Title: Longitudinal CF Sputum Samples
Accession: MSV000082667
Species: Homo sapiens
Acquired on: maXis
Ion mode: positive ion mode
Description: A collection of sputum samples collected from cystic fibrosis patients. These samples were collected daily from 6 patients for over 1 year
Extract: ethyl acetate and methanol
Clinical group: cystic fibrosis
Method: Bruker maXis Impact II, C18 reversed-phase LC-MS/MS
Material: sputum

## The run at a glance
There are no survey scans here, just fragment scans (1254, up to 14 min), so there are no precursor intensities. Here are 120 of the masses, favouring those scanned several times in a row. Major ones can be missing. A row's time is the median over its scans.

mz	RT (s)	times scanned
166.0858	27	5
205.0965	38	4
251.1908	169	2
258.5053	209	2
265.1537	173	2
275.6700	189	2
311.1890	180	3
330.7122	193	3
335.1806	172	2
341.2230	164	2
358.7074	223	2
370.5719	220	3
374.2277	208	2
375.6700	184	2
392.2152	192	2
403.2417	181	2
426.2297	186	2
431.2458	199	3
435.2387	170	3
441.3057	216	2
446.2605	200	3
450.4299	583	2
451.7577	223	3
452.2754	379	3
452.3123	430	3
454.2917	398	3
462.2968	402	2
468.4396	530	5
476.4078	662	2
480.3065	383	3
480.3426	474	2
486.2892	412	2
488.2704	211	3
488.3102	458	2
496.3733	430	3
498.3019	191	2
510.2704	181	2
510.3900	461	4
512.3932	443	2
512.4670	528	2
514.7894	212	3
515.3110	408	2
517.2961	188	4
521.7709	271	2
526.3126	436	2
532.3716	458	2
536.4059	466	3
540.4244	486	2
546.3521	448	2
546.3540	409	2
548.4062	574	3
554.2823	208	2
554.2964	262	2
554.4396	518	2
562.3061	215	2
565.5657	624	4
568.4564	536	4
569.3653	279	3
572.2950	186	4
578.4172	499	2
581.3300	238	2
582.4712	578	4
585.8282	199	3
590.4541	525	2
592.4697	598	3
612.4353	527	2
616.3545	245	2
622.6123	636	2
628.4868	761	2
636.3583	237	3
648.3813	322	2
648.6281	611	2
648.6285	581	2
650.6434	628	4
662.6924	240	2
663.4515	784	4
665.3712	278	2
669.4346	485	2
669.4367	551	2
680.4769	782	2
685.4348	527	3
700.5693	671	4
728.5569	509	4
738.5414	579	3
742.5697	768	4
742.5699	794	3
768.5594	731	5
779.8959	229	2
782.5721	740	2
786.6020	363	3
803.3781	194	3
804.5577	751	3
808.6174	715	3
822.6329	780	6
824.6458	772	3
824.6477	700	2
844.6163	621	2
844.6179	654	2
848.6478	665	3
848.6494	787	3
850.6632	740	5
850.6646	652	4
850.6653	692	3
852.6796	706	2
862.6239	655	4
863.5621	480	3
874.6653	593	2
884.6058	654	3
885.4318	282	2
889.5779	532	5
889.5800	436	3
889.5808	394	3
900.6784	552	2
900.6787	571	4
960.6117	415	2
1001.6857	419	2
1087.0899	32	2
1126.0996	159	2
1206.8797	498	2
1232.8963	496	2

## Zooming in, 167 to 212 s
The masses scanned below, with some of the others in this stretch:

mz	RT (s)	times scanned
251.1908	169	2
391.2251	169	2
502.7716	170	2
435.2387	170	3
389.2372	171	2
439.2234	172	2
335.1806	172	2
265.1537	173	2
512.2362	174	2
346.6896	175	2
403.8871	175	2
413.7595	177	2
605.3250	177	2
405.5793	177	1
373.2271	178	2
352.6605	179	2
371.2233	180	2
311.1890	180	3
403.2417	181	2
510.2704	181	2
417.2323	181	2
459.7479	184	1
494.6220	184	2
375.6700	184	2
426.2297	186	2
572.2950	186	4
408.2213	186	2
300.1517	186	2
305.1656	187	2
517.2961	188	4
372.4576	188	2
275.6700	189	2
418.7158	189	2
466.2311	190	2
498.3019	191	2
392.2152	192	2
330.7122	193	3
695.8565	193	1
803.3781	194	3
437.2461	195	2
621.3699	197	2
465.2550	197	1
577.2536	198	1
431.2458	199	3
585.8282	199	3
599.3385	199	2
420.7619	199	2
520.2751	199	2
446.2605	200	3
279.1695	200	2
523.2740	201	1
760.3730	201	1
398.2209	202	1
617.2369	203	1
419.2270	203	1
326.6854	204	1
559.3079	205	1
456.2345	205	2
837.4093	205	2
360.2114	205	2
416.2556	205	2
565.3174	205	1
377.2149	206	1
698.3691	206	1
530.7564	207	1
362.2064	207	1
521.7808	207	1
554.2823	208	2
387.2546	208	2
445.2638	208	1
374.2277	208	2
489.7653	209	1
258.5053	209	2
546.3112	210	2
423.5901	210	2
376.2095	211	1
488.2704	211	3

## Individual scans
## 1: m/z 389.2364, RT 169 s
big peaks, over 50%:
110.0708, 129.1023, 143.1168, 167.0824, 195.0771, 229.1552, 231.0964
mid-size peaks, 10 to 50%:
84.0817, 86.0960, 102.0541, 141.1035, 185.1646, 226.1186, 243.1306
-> Low-mass fragments fit 129.1023 C6H13N2O+, 110.0708 C5H8N3+, 102.0541 C4H8NO2+, 86.0960 C5H12N+. No formula scored well. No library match.

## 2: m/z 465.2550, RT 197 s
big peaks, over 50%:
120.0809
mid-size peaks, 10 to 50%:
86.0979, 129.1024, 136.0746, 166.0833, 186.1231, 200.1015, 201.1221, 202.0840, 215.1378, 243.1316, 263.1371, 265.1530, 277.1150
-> Low-mass fragments fit 129.1024 C6H13N2O+, 120.0809 C8H10N+. No formula scored well. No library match.

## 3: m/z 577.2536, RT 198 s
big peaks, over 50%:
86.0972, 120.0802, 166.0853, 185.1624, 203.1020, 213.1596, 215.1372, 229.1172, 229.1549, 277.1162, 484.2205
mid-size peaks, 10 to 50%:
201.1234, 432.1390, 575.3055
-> Low-mass fragments fit 120.0802 C8H10N+. No formula scored well. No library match.

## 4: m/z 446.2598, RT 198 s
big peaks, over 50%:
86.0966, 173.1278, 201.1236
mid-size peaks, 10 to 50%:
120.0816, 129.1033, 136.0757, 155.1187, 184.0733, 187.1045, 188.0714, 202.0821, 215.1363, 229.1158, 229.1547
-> Low-mass fragments fit 136.0757 C8H10NO+, 86.0966 C5H12N+. No formula scored well. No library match.

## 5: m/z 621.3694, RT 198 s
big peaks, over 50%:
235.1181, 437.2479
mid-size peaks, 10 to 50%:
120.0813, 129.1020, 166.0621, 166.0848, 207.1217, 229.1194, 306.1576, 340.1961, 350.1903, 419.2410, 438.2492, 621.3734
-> Likely formula C29H48N8O7 ([M+H]+, ion C29H49N8O7+). (p = 0.90). Likely class: Polypeptides.
Peak formulas, by exact mass:
621.3734 precursor
437.2479 C20H33N6O5+ (loss of C9H16N2O2)
229.1194 C11H13N6+
207.1217 C9H19O5+
166.0848 C7H10N4O+•
166.0621 C9H10O3+•
129.1020 C6H13N2O+
120.0813 C8H10N+

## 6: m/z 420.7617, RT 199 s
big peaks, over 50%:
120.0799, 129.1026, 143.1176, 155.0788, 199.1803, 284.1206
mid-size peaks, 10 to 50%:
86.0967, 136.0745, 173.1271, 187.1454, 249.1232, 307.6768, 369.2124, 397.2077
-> Low-mass fragments fit 143.1176 C7H15N2O+, 129.1026 C6H13N2O+, 120.0799 C8H10N+, 86.0967 C5H12N+. No formula scored well. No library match.

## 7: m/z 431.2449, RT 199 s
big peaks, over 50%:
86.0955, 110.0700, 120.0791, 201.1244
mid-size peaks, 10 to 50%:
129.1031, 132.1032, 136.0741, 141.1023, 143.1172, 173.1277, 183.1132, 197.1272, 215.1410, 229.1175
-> Low-mass fragments fit 141.1023 C7H13N2O+. No formula scored well. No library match.

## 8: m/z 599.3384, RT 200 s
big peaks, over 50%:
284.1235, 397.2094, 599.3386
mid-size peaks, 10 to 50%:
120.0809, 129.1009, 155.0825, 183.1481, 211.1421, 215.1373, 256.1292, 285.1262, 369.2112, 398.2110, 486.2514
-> Likely formula C27H46N6O9 ([M+H]+, ion C27H47N6O9+). (p = 0.80).
Peak formulas, by exact mass:
599.3386 precursor
397.2094 C20H31NO7+•
284.1235 C12H18N3O5+
256.1292 C11H18N3O4+
211.1421 C9H17N5O+•
183.1481 C10H19N2O+
120.0809 C8H10N+

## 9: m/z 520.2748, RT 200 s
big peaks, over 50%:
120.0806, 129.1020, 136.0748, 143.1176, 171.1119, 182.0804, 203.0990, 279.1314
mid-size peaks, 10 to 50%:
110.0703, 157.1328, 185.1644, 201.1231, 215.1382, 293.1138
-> Ion formula probably C25H38N5O7+. A better scan would help confirm this. (p = 0.73).
Peak formulas, by exact mass:
293.1138 C14H17N2O5+
215.1382 C10H19N2O3+
201.1231 C9H17N2O3+
185.1644 C10H21N2O+
182.0804 C9H12NO3+
171.1119 C8H15N2O2+
157.1328 C8H17N2O+
143.1176 C7H15N2O+
136.0748 C8H10NO+
129.1020 C6H13N2O+
120.0806 C8H10N+
110.0703 C5H8N3+

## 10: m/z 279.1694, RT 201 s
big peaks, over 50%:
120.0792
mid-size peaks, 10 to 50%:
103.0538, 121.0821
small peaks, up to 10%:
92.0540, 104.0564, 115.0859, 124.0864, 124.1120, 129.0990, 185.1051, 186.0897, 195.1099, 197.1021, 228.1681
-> Composition C15H23N2O3+; not identified further.

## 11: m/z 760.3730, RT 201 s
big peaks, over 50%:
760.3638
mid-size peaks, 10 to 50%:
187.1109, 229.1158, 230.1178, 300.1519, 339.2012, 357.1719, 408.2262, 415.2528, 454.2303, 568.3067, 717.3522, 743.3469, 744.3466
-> Neutral losses: NH3 to 743.3469. No formula scored well. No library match.

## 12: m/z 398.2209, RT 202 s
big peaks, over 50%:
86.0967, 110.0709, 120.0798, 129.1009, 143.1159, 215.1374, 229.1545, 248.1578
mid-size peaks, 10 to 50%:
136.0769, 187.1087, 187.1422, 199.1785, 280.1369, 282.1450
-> Low-mass fragments fit 110.0709 C5H8N3+, 86.0967 C5H12N+. No formula scored well. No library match.

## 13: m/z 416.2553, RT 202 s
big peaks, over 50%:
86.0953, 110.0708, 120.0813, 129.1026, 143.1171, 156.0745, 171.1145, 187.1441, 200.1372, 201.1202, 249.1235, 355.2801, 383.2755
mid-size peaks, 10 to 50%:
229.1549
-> Low-mass fragments fit 129.1026 C6H13N2O+, 110.0708 C5H8N3+. No formula scored well. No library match.

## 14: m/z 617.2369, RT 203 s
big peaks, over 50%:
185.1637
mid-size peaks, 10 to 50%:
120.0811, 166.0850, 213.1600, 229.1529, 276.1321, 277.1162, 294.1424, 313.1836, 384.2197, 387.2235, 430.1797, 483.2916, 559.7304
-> Low-mass fragments fit 120.0811 C8H10N+. No formula scored well. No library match.

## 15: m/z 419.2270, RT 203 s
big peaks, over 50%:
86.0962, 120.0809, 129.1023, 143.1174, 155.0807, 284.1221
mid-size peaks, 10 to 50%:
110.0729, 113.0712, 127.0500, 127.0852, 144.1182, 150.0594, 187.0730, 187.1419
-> Low-mass fragments fit 143.1174 C7H15N2O+, 129.1023 C6H13N2O+, 127.0500 C5H7N2O2+, 120.0809 C8H10N+, 113.0712 C5H9N2O+, 86.0962 C5H12N+. No formula scored well. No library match.

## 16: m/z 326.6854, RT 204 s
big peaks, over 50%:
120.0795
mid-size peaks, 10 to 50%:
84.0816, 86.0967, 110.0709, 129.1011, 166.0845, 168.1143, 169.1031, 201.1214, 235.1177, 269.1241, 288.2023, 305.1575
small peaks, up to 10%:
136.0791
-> Low-mass fragments fit 110.0709 C5H8N3+, 86.0967 C5H12N+. No formula scored well. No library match.

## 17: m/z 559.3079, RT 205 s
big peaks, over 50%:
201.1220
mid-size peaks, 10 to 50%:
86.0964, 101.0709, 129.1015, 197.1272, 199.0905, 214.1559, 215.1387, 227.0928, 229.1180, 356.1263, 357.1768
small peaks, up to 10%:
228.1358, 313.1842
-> Ion formula probably C24H43N6O9+. A better scan would help confirm this. (p = 0.73).
Peak formulas, by exact mass:
357.1768 C15H25N4O6+
313.1842 C13H29O8+
229.1180 C10H17N2O4+
227.0928 C12H11N4O+
215.1387 C10H19N2O3+
201.1220 C9H17N2O3+
197.1272 C10H17N2O2+
129.1015 C6H13N2O+
101.0709 C4H9N2O+
86.0964 C5H12N+

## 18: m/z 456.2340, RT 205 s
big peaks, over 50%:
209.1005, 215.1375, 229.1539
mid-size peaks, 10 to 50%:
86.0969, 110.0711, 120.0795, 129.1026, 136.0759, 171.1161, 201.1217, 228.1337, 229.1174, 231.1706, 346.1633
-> Low-mass fragments fit 171.1161 C13H15+, 136.0759 C8H10NO+, 129.1026 C6H13N2O+, 110.0711 C5H8N3+, 86.0969 C5H12N+. No formula scored well. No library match.

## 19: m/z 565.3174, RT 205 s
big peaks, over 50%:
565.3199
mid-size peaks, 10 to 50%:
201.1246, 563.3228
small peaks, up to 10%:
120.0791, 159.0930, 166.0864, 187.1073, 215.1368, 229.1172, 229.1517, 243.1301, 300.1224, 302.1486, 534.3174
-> Low-mass fragments fit 166.0864 C9H12NO2+. No formula scored well. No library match.

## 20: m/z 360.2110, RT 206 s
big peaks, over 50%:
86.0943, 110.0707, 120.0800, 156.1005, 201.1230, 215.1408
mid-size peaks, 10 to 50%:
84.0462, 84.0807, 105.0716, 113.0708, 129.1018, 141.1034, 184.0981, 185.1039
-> Likely formula C16H29N3O6 ([M+H]+, ion C16H30N3O6+). A better scan would help confirm this. (p = 0.75).
Peak formulas, by exact mass:
215.1408 C13H17N3+•
201.1230 C9H17N2O3+ (loss of C7H13NO3)
129.1018 C6H13N2O+
120.0800 C8H10N+
113.0708 C5H9N2O+
110.0707 C5H8N3+
84.0807 C5H10N+

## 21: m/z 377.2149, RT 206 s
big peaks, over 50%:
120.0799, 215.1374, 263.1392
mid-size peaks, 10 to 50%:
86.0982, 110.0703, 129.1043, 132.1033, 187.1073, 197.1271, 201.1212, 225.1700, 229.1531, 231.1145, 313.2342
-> Low-mass fragments fit 120.0799 C8H10N+, 110.0703 C5H8N3+. No formula scored well. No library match.

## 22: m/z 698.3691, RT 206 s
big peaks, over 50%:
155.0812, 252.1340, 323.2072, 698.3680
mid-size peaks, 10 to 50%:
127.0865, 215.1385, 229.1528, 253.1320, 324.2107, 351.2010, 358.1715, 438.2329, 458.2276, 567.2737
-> Likely formula C31H51N7O11 ([M+H]+, ion C31H52N7O11+). (p = 0.73).
Peak formulas, by exact mass:
698.3680 precursor
567.2737 C25H39N6O9+ (loss of C6H13NO2)
458.2276 C24H32N3O6+
253.1320 C16H17N2O+
252.1340 C12H18N3O3+
215.1385 C10H19N2O3+
155.0812 C7H11N2O2+
127.0865 C6H11N2O+

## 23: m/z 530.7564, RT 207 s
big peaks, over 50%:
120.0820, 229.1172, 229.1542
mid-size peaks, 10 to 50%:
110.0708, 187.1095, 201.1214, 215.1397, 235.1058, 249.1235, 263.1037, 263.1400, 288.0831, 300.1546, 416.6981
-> Low-mass fragments fit 110.0708 C5H8N3+. No formula scored well. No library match.

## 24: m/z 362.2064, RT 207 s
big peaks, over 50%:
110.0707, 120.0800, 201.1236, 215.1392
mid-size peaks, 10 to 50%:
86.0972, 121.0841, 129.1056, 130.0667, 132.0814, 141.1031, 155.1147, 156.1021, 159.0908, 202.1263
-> Likely formula C19H27N3O4 ([M+H]+, ion C19H28N3O4+). (p = 0.72).
Peak formulas, by exact mass:
215.1392 C10H19N2O3+ (loss of C9H9NO)
201.1236 C9H17N2O3+ (loss of C10H11NO)
159.0908 C10H11N2+
156.1021 C8H14NO2+
132.0814 C9H10N+
120.0800 C8H10N+
110.0707 C5H8N3+
86.0972 C5H12N+

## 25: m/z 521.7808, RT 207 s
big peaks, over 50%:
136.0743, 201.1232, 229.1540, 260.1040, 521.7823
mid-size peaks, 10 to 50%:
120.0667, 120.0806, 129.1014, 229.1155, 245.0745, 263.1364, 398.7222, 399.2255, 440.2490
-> Low-mass fragments fit 120.0806 C8H10N+. No formula scored well. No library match.

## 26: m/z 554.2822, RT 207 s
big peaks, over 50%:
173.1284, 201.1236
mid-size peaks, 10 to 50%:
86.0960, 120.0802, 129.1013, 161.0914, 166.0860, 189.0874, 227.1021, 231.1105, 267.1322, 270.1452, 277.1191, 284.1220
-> Likely formula C25H39N5O9 ([M+H]+, ion C25H40N5O9+). (p = 0.78).
Peak formulas, by exact mass:
270.1452 C12H20N3O4+
227.1021 C10H15N2O4+
201.1236 C9H17N2O3+
189.0874 C7H13N2O4+
173.1284 C8H17N2O2+
166.0860 C9H12NO2+
161.0914 C6H13N2O3+
129.1013 C6H13N2O+
120.0802 C8H10N+
86.0960 C5H12N+

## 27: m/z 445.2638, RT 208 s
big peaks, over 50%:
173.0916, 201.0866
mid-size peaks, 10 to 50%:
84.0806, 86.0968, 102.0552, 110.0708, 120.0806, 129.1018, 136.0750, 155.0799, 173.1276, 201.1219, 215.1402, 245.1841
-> Composition C20H37N4O7+; not identified further. Possibly formed in the source. (p = 0.92).
Peak formulas, by exact mass:
201.0866 C8H13N2O4+
173.1276 C8H17N2O2+
173.0916 C7H13N2O3+
136.0750 C8H10NO+
129.1018 C6H13N2O+
120.0806 C8H10N+
110.0708 C5H8N3+
102.0552 C4H8NO2+
86.0968 C5H12N+
84.0806 C5H10N+

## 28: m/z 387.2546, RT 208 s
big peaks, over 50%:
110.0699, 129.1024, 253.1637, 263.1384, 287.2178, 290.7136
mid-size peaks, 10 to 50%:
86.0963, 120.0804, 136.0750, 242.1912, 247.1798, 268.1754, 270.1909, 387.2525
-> Low-mass fragments fit 129.1024 C6H13N2O+, 120.0804 C8H10N+, 86.0963 C5H12N+. No formula scored well. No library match.

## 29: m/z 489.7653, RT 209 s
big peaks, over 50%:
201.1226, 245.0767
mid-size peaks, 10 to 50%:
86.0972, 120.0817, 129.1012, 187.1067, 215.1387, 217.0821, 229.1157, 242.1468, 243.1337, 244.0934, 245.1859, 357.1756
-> No formula scored well. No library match.

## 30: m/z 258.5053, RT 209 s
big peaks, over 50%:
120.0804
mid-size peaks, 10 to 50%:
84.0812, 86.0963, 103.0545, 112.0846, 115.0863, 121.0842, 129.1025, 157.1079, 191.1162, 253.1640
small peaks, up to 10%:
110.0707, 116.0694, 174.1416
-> No formula scored well. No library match.

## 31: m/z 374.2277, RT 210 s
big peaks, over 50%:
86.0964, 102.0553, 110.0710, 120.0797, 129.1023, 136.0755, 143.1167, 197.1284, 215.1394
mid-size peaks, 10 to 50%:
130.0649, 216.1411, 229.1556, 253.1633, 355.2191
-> Ion formula probably C17H32N3O6+. (p = 0.68).
Candidates for C17H31N3O6 [M+H]+, with the chance of each:
Glu-Ile-Leu, CCC(C)C(NC(=O)C(N)CCC(=O)O)C(=O)NC(CC(C)C)C(=O)O 14%
Leu-Glu-Leu, CC(C)CC(N)C(=O)NC(CCC(=O)O)C(=O)NC(CC(C)C)C(=O)O 10%
Ile-Glu-Ile, CCC(C)C(N)C(=O)NC(CCC(=O)O)C(=O)NC(C(=O)O)C(C)CC 4%
Glu-Leu-Ile, CCC(C)C(NC(=O)C(CC(C)C)NC(=O)C(N)CCC(=O)O)C(=O)O 4%
not listed 68%
Peak formulas, by exact mass:
253.1633 C11H25O6+ (loss of C6H7N3)
215.1394 C10H19N2O3+ (loss of C7H13NO3)
197.1284 C10H17N2O2+ (loss of C7H15NO4)
143.1167 C7H15N2O+
136.0755 C8H10NO+
130.0649 C9H8N+
129.1023 C6H13N2O+
120.0797 C8H10N+
110.0710 C5H8N3+
102.0553 C4H8NO2+
86.0964 C5H12N+

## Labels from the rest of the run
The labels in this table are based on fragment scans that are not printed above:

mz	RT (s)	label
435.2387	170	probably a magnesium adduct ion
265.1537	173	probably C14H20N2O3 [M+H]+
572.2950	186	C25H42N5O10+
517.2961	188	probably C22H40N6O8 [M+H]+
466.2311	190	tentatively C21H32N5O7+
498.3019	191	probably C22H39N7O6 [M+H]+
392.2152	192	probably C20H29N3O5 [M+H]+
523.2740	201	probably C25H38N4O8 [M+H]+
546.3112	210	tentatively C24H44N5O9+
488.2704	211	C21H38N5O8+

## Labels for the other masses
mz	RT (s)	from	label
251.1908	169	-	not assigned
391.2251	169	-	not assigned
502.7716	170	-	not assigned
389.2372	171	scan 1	not assigned
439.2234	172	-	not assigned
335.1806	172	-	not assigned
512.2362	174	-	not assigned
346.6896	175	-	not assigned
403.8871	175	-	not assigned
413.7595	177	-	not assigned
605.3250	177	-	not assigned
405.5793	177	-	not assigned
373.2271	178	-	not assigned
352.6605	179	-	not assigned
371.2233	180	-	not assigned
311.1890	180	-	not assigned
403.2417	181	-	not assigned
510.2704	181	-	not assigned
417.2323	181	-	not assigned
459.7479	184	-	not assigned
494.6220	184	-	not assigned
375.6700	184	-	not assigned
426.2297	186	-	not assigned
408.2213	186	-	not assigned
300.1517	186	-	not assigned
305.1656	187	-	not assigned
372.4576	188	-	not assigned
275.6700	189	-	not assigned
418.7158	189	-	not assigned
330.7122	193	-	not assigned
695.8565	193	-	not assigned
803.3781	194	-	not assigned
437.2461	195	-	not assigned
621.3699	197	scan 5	probably C29H48N8O7 [M+H]+
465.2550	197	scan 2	not assigned
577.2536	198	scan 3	not assigned
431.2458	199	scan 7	not assigned
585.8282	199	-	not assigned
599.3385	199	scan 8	probably C27H46N6O9 [M+H]+
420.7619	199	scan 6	not assigned
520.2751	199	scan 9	tentatively C25H38N5O7+
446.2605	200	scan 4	not assigned
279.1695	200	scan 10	probably C15H23N2O3+
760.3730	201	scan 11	not assigned
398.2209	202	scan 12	not assigned
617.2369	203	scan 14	not assigned
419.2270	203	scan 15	not assigned
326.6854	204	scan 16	not assigned
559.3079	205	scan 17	tentatively C24H43N6O9+
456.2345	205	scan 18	not assigned
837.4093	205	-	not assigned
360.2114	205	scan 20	probably C16H29N3O6 [M+H]+
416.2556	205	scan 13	not assigned
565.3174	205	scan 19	not assigned
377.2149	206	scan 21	not assigned
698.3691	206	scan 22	probably C31H51N7O11 [M+H]+
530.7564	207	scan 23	not assigned
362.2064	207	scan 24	probably C19H27N3O4 [M+H]+
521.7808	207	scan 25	not assigned
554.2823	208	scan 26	probably C25H39N5O9 [M+H]+
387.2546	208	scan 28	not assigned
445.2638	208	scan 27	C20H37N4O7+
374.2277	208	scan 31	tentatively C17H32N3O6+
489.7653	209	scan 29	not assigned
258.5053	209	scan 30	not assigned
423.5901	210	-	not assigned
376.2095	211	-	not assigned